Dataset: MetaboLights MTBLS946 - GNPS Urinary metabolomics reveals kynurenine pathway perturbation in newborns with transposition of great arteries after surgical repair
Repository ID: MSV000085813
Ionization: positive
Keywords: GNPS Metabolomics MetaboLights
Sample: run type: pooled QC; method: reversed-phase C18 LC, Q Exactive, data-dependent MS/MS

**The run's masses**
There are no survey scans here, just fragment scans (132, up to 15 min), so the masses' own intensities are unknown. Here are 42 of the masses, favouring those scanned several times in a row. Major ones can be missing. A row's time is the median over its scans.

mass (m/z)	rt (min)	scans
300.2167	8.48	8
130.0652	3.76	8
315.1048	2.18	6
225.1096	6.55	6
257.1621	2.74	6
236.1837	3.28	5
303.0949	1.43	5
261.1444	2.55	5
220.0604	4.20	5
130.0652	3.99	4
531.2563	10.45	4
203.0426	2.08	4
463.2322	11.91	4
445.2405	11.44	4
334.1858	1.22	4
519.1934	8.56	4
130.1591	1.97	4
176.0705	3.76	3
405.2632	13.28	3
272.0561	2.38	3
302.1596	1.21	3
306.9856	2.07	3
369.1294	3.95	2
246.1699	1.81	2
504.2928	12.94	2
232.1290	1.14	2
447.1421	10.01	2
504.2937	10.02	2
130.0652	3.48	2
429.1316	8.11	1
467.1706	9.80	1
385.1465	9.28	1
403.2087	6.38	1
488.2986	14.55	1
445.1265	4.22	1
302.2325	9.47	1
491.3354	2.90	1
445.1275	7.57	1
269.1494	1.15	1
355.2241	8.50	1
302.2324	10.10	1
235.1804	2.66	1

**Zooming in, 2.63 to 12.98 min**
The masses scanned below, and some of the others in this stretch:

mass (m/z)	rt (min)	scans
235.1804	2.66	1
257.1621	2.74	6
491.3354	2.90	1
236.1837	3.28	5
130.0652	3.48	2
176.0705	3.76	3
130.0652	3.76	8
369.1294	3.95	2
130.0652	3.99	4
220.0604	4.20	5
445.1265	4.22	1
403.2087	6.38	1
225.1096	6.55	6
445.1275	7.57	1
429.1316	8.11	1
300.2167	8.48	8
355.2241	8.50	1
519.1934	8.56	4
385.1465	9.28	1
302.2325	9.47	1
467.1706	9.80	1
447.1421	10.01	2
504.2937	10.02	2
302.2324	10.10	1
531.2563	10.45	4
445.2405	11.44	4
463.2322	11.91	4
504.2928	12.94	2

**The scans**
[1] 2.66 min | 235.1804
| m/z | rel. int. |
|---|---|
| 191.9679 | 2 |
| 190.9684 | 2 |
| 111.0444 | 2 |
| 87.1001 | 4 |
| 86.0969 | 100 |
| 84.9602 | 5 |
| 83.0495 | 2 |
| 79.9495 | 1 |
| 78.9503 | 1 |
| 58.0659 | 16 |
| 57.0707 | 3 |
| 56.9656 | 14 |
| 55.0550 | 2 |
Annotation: C14H23N2O+; most likely C14H22N2O as [M+H]+. No structure assigned. Confidence 0.97.
Peaks: m/z 58.0659 C3H8N+ loss of C11H15NO; m/z 86.0969 C5H12N+ loss of C9H11NO

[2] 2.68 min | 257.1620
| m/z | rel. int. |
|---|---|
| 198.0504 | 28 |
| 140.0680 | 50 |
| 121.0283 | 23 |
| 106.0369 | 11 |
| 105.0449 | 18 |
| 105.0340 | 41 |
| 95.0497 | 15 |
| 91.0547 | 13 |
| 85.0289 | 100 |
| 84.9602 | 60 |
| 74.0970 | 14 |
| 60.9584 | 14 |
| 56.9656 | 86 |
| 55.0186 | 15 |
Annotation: Appears at about the same time as scan 1, and the two masses fit one molecule, C14H22N2O, as [M+H]+ there and [M+Na]+ here. That would make the ion C14H22N2NaO+.

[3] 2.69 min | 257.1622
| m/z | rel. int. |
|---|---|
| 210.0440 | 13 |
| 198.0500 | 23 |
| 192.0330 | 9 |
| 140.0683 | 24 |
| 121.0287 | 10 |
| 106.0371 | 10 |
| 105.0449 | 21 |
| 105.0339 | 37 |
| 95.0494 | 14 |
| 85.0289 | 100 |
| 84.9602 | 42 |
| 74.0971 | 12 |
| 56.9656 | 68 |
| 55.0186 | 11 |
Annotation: Comes out with scan 1, and the two masses fit one molecule, C14H22N2O, as [M+H]+ there and [M+Na]+ here. So this ion is probably C14H22N2NaO+.

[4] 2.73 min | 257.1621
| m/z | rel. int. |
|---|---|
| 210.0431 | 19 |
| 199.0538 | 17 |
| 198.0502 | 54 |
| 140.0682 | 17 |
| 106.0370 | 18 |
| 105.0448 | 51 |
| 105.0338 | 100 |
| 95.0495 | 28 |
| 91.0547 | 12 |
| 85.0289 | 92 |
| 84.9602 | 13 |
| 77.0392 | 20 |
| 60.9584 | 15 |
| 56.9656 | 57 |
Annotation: Appears at about the same time as scan 1, and together they fit one molecule, C14H22N2O, as [M+H]+ there and [M+Na]+ here. So this ion is probably C14H22N2NaO+.

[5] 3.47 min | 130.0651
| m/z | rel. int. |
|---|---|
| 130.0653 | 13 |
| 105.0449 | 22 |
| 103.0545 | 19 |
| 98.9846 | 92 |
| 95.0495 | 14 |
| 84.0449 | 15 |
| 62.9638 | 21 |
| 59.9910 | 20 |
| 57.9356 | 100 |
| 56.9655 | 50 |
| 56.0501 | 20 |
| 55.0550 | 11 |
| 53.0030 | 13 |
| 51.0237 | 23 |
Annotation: Best ion formula, uncertain: C9H8N+. The call may need more than this one scan. Some main peaks are unassigned, so the spectrum may be mixed.

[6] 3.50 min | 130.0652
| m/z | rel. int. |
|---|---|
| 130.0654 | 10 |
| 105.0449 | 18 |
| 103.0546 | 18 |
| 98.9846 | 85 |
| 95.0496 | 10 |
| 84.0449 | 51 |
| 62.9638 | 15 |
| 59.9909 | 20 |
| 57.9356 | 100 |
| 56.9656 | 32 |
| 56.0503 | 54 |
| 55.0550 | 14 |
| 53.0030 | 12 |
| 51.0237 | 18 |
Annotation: Best ion formula, uncertain: C9H8N+. The call may need more than this one scan. Some main peaks are unassigned, so the spectrum may be mixed.

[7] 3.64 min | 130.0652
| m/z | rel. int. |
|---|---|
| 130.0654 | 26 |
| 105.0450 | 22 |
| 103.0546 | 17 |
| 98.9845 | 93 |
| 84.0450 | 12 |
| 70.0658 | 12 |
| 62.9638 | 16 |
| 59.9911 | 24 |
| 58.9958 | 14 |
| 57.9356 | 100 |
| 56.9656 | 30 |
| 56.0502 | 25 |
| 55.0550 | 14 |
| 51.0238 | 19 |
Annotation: Best ion formula, uncertain: C9H8N+. A better scan would help confirm this. Some main peaks are unassigned, so the spectrum may be mixed.

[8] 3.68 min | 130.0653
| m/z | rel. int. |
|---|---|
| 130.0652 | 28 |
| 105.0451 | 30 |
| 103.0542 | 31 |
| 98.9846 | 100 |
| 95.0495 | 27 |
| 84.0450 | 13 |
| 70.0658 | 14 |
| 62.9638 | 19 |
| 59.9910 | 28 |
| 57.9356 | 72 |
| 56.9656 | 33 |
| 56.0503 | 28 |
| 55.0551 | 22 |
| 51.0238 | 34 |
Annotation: Best ion formula, uncertain: C9H8N+. A better scan would help confirm this. Some main peaks are unassigned, so the spectrum may be mixed.

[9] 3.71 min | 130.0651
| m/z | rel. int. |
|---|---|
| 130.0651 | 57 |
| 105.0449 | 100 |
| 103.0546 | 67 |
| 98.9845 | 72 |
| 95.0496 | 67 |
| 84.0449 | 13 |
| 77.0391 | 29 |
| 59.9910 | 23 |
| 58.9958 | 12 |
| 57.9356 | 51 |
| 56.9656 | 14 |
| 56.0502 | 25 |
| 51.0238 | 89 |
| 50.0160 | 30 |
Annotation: Ion formula C9H8N+; adduct and structure open. Some main peaks are unassigned, so the spectrum may be mixed.

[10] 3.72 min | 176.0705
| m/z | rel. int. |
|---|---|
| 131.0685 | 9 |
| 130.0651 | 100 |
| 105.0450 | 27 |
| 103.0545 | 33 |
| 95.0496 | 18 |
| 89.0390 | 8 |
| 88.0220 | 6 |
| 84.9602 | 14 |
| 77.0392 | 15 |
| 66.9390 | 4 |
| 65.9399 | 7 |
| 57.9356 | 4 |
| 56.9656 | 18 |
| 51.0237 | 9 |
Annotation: C10H10NO2+; most likely C10H9NO2 as [M+H]+. No structure assigned. Confidence 0.90.
Peaks: m/z 51.0237 C4H3+ loss of C6H7NO2; m/z 77.0392 C6H5+ loss of C4H5NO2; m/z 89.0390 C7H5+ loss of C3H5NO2; m/z 95.0496 C6H7O+ loss of C4H3NO; m/z 103.0545 C8H7+ loss of C2H3NO2; m/z 130.0651 C9H8N+ loss of CH2O2
Possible structures for C10H9NO2 [M+H]+ (probability): Indole-3-acetic acid, O=C(O)Cc1c[nH]c2ccccc12 (0.22); 2-Methylquinoline-3,4-diol, Cc1nc2ccccc2c(O)c1O (0.03); not listed (0.75)

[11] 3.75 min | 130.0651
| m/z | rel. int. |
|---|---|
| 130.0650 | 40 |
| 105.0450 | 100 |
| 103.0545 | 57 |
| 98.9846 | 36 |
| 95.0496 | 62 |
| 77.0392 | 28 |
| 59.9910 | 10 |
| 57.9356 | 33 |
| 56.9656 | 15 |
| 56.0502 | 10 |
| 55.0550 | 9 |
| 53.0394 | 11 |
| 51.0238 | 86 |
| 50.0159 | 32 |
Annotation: Ion formula C9H8N+; adduct and structure open.

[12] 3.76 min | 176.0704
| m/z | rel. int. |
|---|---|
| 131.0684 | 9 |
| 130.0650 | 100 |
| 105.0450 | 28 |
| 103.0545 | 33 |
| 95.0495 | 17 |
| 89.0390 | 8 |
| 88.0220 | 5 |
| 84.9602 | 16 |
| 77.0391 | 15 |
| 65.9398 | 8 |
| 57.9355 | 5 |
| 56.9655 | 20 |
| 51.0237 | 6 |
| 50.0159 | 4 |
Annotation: C10H10NO2+; most likely C10H9NO2 as [M+H]+. No structure assigned. Confidence 0.91.
Peaks: m/z 51.0237 C4H3+ loss of C6H7NO2; m/z 77.0391 C6H5+ loss of C4H5NO2; m/z 89.0390 C7H5+ loss of C3H5NO2; m/z 95.0495 C6H7O+ loss of C4H3NO; m/z 103.0545 C8H7+ loss of C2H3NO2; m/z 130.0650 C9H8N+ loss of CH2O2
Possible structures for C10H9NO2 [M+H]+ (probability): Indole-3-acetic acid, O=C(O)Cc1c[nH]c2ccccc12 (0.26); not listed (0.74)

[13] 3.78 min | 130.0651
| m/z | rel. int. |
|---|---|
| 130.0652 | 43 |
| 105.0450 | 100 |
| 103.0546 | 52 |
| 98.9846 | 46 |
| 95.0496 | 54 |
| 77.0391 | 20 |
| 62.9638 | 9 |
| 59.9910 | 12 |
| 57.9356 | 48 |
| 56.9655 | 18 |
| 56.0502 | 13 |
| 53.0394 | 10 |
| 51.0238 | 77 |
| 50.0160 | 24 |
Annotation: Ion formula C9H8N+; adduct and structure open. Some main peaks are unassigned, so the spectrum may be mixed.

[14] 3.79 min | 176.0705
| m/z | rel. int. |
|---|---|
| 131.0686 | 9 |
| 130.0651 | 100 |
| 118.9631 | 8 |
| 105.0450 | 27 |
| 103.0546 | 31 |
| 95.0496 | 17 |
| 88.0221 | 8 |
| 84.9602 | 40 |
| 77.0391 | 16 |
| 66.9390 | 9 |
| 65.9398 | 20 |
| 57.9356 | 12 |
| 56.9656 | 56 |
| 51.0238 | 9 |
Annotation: C10H10NO2+; most likely C10H9NO2 as [M+H]+. No structure assigned. Confidence 0.90.
Peaks: m/z 51.0238 C4H3+ loss of C6H7NO2; m/z 77.0391 C6H5+ loss of C4H5NO2; m/z 95.0496 C6H7O+ loss of C4H3NO; m/z 103.0546 C8H7+ loss of C2H3NO2; m/z 130.0651 C9H8N+ loss of CH2O2
Possible structures for C10H9NO2 [M+H]+ (probability): Indole-3-acetic acid, O=C(O)Cc1c[nH]c2ccccc12 (0.22); not listed (0.78)

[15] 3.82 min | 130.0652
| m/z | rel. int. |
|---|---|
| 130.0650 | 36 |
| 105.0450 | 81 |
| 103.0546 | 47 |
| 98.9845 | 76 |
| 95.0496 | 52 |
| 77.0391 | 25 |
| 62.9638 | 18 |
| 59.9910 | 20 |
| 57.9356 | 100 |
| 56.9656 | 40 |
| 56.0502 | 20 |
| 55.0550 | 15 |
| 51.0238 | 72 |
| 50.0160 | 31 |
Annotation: Best ion formula, uncertain: C9H8N+. A better scan would help confirm this. Some main peaks are unassigned, so the spectrum may be mixed.

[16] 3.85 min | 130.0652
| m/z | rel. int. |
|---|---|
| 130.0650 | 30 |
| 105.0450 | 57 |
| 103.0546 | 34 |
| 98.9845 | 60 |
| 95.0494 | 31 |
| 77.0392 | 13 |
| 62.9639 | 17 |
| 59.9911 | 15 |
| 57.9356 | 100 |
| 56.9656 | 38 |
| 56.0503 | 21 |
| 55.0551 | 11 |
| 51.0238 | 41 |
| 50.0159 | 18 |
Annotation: Best ion formula, uncertain: C9H8N+. A better scan would help confirm this. Some main peaks are unassigned, so the spectrum may be mixed.

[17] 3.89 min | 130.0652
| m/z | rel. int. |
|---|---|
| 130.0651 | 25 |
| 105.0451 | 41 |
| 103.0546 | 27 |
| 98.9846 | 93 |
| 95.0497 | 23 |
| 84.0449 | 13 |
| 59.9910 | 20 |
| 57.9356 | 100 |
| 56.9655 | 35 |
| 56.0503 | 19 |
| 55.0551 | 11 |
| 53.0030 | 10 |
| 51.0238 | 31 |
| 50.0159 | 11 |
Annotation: Best ion formula, uncertain: C9H8N+. A better scan would help confirm this. Some main peaks are unassigned, so the spectrum may be mixed.

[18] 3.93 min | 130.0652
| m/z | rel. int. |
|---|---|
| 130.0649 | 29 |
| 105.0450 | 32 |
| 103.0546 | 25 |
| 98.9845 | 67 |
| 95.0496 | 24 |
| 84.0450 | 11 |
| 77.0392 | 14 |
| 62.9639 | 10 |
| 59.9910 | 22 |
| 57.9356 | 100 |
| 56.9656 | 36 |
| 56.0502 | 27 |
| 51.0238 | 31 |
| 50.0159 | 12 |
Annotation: Best ion formula, uncertain: C9H8N+. A better scan would help confirm this. Some main peaks are unassigned, so the spectrum may be mixed.

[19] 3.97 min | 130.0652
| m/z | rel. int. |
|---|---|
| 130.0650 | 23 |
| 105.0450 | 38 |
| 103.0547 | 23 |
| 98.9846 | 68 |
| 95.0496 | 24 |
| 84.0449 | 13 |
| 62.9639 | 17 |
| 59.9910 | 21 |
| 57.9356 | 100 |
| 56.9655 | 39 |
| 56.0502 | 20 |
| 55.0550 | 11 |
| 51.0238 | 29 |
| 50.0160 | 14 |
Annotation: Best ion formula, uncertain: C9H8N+. A better scan would help confirm this. Some main peaks are unassigned, so the spectrum may be mixed.

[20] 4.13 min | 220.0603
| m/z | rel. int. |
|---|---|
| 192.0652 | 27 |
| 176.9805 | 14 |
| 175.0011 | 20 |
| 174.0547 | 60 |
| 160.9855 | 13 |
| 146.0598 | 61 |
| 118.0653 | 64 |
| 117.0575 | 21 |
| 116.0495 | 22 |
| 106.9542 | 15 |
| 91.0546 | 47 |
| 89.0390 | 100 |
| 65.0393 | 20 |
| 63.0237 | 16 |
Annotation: C11H10NO4+; most likely C11H9NO4 as [M+H]+. No structure assigned. Confidence 0.98.
Peaks: m/z 63.0237 C5H3+ loss of C6H7NO4; m/z 65.0393 C5H5+ loss of C6H5NO4; m/z 89.0390 C7H5+ loss of C4H5NO4; m/z 91.0546 C7H7+ loss of C4H3NO4; m/z 116.0495 C8H6N+ loss of C3H4O4; m/z 117.0575 C8H7N+•; m/z 118.0653 C8H8N+ loss of C3H2O4; m/z 146.0598 C9H8NO+ loss of C2H2O3; m/z 174.0547 C10H8NO2+ loss of CH2O2; m/z 192.0652 C10H10NO3+ loss of CO

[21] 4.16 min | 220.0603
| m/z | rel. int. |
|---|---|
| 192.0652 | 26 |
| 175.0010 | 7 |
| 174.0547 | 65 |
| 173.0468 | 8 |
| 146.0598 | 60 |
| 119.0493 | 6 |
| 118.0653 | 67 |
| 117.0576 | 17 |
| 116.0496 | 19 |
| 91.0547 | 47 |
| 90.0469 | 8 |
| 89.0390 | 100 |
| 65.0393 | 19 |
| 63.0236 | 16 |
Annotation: C11H10NO4+; most likely C11H9NO4 as [M+H]+. No structure assigned. Confidence 0.98.
Peaks: m/z 63.0236 C5H3+ loss of C6H7NO4; m/z 65.0393 C5H5+ loss of C6H5NO4; m/z 89.0390 C7H5+ loss of C4H5NO4; m/z 91.0547 C7H7+ loss of C4H3NO4; m/z 116.0496 C8H6N+ loss of C3H4O4; m/z 117.0576 C8H7N+•; m/z 118.0653 C8H8N+ loss of C3H2O4; m/z 119.0493 C8H7O+ loss of C3H3NO3; m/z 146.0598 C9H8NO+ loss of C2H2O3; m/z 174.0547 C10H8NO2+ loss of CH2O2; m/z 192.0652 C10H10NO3+ loss of CO

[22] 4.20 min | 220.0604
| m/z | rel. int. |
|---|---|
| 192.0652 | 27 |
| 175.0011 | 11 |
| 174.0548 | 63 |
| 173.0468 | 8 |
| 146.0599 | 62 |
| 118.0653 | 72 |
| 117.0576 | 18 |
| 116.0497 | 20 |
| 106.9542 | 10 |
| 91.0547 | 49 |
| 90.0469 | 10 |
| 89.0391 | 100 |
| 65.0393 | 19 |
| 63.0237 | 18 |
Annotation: C11H10NO4+; most likely C11H9NO4 as [M+H]+. No structure assigned. Confidence 0.98.
Peaks: m/z 63.0237 C5H3+ loss of C6H7NO4; m/z 65.0393 C5H5+ loss of C6H5NO4; m/z 89.0391 C7H5+ loss of C4H5NO4; m/z 90.0469 C7H6+•; m/z 91.0547 C7H7+ loss of C4H3NO4; m/z 116.0497 C8H6N+ loss of C3H4O4; m/z 117.0576 C8H7N+•; m/z 118.0653 C8H8N+ loss of C3H2O4; m/z 146.0599 C9H8NO+ loss of C2H2O3; m/z 174.0548 C10H8NO2+ loss of CH2O2; m/z 192.0652 C10H10NO3+ loss of CO

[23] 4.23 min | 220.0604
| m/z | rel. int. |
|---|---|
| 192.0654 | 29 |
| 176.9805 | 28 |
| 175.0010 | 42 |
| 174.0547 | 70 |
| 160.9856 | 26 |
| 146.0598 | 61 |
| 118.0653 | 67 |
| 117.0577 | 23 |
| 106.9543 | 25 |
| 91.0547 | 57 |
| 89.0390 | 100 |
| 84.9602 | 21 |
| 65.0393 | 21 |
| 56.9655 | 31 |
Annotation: C11H10NO4+; most likely C11H9NO4 as [M+H]+. No structure assigned. Confidence 0.98.
Peaks: m/z 65.0393 C5H5+ loss of C6H5NO4; m/z 89.0390 C7H5+ loss of C4H5NO4; m/z 91.0547 C7H7+ loss of C4H3NO4; m/z 117.0577 C8H7N+•; m/z 118.0653 C8H8N+ loss of C3H2O4; m/z 146.0598 C9H8NO+ loss of C2H2O3; m/z 174.0547 C10H8NO2+ loss of CH2O2; m/z 192.0654 C10H10NO3+ loss of CO

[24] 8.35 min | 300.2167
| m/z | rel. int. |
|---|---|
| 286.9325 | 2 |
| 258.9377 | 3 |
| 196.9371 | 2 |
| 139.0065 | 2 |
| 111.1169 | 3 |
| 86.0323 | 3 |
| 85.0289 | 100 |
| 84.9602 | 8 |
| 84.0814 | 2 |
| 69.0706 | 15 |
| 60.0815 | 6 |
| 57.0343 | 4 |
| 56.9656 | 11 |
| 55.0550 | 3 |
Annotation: Best ion formula, uncertain: C16H30NO4+. Confidence 0.80.
Peaks: m/z 57.0343 C3H5O+; m/z 60.0815 C3H10N+; m/z 69.0706 C5H9+; m/z 85.0289 C4H5O2+

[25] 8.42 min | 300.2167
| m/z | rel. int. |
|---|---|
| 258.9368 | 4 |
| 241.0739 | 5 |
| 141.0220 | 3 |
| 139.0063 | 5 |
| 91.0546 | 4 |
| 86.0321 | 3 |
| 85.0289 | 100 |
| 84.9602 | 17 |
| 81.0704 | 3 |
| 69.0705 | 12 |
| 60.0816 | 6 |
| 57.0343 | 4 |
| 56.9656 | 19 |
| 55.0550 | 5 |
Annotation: Ion formula C16H30NO4+; adduct and structure open. Confidence 0.99. Likely class: Fatty Acyls.
Peaks: m/z 55.0550 C4H7+; m/z 57.0343 C3H5O+; m/z 60.0816 C3H10N+; m/z 69.0705 C5H9+; m/z 85.0289 C4H5O2+

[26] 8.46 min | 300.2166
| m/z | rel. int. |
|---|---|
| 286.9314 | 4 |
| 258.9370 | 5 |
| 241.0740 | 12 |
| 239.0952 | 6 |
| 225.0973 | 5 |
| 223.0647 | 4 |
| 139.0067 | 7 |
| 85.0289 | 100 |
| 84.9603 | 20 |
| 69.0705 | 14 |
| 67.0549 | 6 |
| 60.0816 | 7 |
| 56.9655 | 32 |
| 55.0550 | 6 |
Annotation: Ion formula C16H30NO4+; adduct and structure open. Confidence 0.99. Likely class: Fatty Acyls.
Peaks: m/z 55.0550 C4H7+; m/z 60.0816 C3H10N+; m/z 67.0549 C5H7+; m/z 69.0705 C5H9+; m/z 85.0289 C4H5O2+

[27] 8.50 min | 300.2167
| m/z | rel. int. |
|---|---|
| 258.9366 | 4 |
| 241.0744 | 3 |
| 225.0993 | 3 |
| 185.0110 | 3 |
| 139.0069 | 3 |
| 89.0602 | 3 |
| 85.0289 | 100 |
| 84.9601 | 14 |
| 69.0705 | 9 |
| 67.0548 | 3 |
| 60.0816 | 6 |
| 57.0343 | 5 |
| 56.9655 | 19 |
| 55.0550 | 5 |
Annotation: Ion formula C16H30NO4+; adduct and structure open. Confidence 0.99.
Peaks: m/z 55.0550 C4H7+; m/z 57.0343 C3H5O+; m/z 60.0816 C3H10N+; m/z 69.0705 C5H9+; m/z 85.0289 C4H5O2+

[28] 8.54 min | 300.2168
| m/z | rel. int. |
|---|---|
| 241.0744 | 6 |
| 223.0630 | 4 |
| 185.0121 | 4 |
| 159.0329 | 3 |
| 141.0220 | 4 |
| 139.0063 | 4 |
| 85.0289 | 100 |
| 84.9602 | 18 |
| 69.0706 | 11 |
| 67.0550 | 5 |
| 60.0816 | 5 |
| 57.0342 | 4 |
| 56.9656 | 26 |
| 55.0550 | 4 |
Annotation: Ion formula C16H30NO4+; adduct and structure open. Confidence 0.99. Likely class: Fatty Acyls.
Peaks: m/z 57.0342 C3H5O+; m/z 60.0816 C3H10N+; m/z 67.0550 C5H7+; m/z 69.0706 C5H9+; m/z 85.0289 C4H5O2+

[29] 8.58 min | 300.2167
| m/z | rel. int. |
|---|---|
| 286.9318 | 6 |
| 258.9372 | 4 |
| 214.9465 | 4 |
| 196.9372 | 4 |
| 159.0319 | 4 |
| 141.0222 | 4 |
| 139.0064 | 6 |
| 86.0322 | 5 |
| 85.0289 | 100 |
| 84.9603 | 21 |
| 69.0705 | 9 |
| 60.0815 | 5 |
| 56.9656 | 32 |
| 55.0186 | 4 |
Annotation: Ion formula C16H30NO4+; adduct and structure open. Confidence 0.99. Likely class: Fatty Acyls.
Peaks: m/z 55.0186 C3H3O+; m/z 60.0815 C3H10N+; m/z 69.0705 C5H9+; m/z 85.0289 C4H5O2+

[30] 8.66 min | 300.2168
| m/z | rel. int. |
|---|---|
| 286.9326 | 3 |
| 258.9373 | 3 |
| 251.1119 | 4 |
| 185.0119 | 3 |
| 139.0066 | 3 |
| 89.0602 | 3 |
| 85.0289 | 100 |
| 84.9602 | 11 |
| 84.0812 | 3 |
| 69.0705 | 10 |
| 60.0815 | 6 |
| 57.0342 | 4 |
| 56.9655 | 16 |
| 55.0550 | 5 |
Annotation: Ion formula C16H30NO4+; adduct and structure open. Confidence 0.99. Likely class: Fatty Acyls.
Peaks: m/z 55.0550 C4H7+; m/z 57.0342 C3H5O+; m/z 60.0815 C3H10N+; m/z 69.0705 C5H9+; m/z 85.0289 C4H5O2+

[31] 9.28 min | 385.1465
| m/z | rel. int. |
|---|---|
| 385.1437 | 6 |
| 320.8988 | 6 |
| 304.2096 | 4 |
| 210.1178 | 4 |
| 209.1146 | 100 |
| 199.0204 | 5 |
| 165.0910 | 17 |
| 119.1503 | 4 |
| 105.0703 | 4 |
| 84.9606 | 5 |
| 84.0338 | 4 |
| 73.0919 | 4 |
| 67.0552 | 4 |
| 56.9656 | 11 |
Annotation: C16H26NaO9+; most likely C16H26O9 as [M+Na]+. No structure assigned. Confidence 0.93.
Peaks: m/z 67.0552 C5H7+; m/z 105.0703 C8H9+; m/z 165.0910 C10H13O2+; m/z 199.0204 C6H8NaO6+ loss of C10H18O3; m/z 209.1146 C10H18NaO3+ loss of C6H8O6; m/z 385.1437 C16H26NaO9+ (precursor)

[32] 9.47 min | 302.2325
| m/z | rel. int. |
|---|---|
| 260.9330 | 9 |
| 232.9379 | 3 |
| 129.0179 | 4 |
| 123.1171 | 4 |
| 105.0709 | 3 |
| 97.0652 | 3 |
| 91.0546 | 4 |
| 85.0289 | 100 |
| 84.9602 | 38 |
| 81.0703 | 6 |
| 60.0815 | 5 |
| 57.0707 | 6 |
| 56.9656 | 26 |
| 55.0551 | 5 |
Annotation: Ion formula C16H32NO4+; adduct and structure open. Confidence 0.98. Likely class: Fatty Acyls.
Peaks: m/z 55.0551 C4H7+; m/z 57.0707 C4H9+; m/z 60.0815 C3H10N+; m/z 81.0703 C6H9+; m/z 85.0289 C4H5O2+; m/z 129.0179 C5H5O4+

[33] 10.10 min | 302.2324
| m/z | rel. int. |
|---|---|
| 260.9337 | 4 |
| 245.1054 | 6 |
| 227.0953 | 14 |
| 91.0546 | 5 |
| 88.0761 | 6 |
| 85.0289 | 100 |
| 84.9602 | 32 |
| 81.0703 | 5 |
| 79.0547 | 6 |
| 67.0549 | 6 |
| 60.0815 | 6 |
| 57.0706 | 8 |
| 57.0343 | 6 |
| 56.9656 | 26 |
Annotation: Ion formula C16H32NO4+; adduct and structure open. Confidence 0.98.
Peaks: m/z 57.0343 C3H5O+; m/z 57.0706 C4H9+; m/z 60.0815 C3H10N+; m/z 67.0549 C5H7+; m/z 79.0547 C6H7+; m/z 81.0703 C6H9+; m/z 85.0289 C4H5O2+; m/z 88.0761 C4H10NO+; m/z 91.0546 C7H7+

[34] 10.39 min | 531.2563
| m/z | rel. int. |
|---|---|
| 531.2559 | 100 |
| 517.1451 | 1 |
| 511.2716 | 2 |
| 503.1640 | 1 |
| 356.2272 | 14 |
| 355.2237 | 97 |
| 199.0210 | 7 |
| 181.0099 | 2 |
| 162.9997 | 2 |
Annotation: C27H40NaO9+; most likely C27H40O9 as [M+Na]+. No structure assigned. Confidence 0.99.
Peaks: m/z 199.0210 C6H8NaO6+; m/z 355.2237 C21H32NaO3+ loss of C6H8O6; m/z 531.2559 C27H40NaO9+ (precursor)
Possible structures for C27H40O9 [M+Na]+ (probability): CC12CCC(O)CC1=CCC1C2CCC2(C)C(C(=O)COC3OC(C(=O)O)C(O)C(O)C3O)CCC12 (0.11); not listed (0.89)

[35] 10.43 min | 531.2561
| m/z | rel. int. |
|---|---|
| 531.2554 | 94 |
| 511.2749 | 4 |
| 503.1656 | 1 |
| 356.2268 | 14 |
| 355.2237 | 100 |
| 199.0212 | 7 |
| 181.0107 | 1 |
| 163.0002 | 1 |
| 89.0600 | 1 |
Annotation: C27H40NaO9+; most likely C27H40O9 as [M+Na]+. No structure assigned. Confidence 0.99.
Peaks: m/z 199.0212 C6H8NaO6+; m/z 355.2237 C21H32NaO3+ loss of C6H8O6; m/z 531.2554 C27H40NaO9+ (precursor)
Possible structures for C27H40O9 [M+Na]+ (probability): CC12CCC(O)CC1=CCC1C2CCC2(C)C(C(=O)COC3OC(C(=O)O)C(O)C(O)C3O)CCC12 (0.11); not listed (0.89)

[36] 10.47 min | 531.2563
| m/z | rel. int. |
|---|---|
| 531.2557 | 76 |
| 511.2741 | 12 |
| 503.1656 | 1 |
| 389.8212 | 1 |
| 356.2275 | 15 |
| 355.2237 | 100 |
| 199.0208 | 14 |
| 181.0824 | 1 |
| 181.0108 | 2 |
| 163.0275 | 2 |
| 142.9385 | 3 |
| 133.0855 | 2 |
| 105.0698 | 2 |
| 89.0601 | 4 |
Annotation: C27H40NaO9+; most likely C27H40O9 as [M+Na]+. No structure assigned. Confidence 0.98.
Peaks: m/z 199.0208 C6H8NaO6+; m/z 355.2237 C21H32NaO3+ loss of C6H8O6; m/z 531.2557 C27H40NaO9+ (precursor)
Possible structures for C27H40O9 [M+Na]+ (probability): CC12CCC(O)CC1=CCC1C2CCC2(C)C(C(=O)COC3OC(C(=O)O)C(O)C(O)C3O)CCC12 (0.11); not listed (0.89)

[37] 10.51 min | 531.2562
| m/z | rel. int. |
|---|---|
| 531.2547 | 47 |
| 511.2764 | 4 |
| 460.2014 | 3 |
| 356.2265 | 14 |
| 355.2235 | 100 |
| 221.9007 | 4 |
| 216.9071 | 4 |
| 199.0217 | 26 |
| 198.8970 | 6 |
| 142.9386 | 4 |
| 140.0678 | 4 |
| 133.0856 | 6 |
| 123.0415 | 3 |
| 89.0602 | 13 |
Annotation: C27H40NaO9+; most likely C27H40O9 as [M+Na]+. No structure assigned. Confidence 0.97.
Peaks: m/z 89.0602 C4H9O2+; m/z 133.0856 C6H13O3+; m/z 199.0217 C6H8NaO6+; m/z 355.2235 C21H32NaO3+ loss of C6H8O6; m/z 531.2547 C27H40NaO9+ (precursor)
Possible structures for C27H40O9 [M+Na]+ (probability): CC12CCC(O)CC1=CCC1C2CCC2(C)C(C(=O)COC3OC(C(=O)O)C(O)C(O)C3O)CCC12 (0.10); not listed (0.90)

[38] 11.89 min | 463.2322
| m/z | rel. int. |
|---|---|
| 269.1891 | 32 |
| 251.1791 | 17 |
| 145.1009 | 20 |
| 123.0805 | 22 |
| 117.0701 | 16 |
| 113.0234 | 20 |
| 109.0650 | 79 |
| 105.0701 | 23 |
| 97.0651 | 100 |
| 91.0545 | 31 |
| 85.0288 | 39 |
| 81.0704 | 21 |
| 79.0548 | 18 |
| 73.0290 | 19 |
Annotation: C25H35O8+; most likely C25H34O8 as [M+H]+. No structure assigned. Confidence 0.81. Likely class: Steroids and steroid derivatives.
Peaks: m/z 73.0290 C3H5O2+; m/z 79.0548 C6H7+; m/z 81.0704 C6H9+; m/z 85.0288 C4H5O2+; m/z 91.0545 C7H7+; m/z 97.0651 C6H9O+; m/z 105.0701 C8H9+; m/z 109.0650 C7H9O+; m/z 113.0234 C5H5O3+; m/z 117.0701 C9H9+; m/z 123.0805 C8H11O+; m/z 145.1009 C11H13+; m/z 251.1791 C19H23+; m/z 269.1891 C19H25O+ loss of C6H10O7

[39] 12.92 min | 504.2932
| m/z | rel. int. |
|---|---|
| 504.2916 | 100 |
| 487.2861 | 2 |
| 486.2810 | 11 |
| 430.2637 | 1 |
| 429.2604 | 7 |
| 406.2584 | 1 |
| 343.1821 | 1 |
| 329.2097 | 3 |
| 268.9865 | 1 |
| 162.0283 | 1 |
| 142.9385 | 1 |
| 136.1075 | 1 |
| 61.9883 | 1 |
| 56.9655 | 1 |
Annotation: Ion formula C26H43NNaO7+; adduct and structure open.

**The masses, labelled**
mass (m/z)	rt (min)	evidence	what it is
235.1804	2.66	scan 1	probably C14H22N2O [M+H]+
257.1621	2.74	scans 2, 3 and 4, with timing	probably [M+Na]+ of the molecule that gives 235.1804 (C14H22N2O)
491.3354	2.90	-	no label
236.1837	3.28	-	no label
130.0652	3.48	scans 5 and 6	tentatively C9H8N+ (the spectrum may be mixed)
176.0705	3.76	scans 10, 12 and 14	probably C10H9NO2 [M+H]+
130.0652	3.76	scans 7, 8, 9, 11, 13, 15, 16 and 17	tentatively C9H8N+ (the spectrum may be mixed)
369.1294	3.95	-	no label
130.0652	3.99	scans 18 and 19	tentatively C9H8N+ (the spectrum may be mixed)
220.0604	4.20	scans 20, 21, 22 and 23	probably C11H9NO4 [M+H]+
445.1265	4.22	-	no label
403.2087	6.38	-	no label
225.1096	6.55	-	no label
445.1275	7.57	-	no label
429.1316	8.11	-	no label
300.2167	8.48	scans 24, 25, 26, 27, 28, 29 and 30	tentatively C16H30NO4+
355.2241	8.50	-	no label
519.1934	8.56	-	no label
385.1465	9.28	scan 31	probably C16H26O9 [M+Na]+
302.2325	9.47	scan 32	C16H32NO4+
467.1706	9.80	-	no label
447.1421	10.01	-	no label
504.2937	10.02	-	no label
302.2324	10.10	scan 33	C16H32NO4+
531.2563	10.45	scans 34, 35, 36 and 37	probably C27H40O9 [M+Na]+
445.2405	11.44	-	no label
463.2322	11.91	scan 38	probably C25H34O8 [M+H]+
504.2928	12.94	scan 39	probably C26H43NNaO7+

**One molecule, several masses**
- At 2.66 min, 2 masses probably come from one molecule, C14H22N2O: 235.1804 [M+H]+ and 257.1621 [M+Na]+.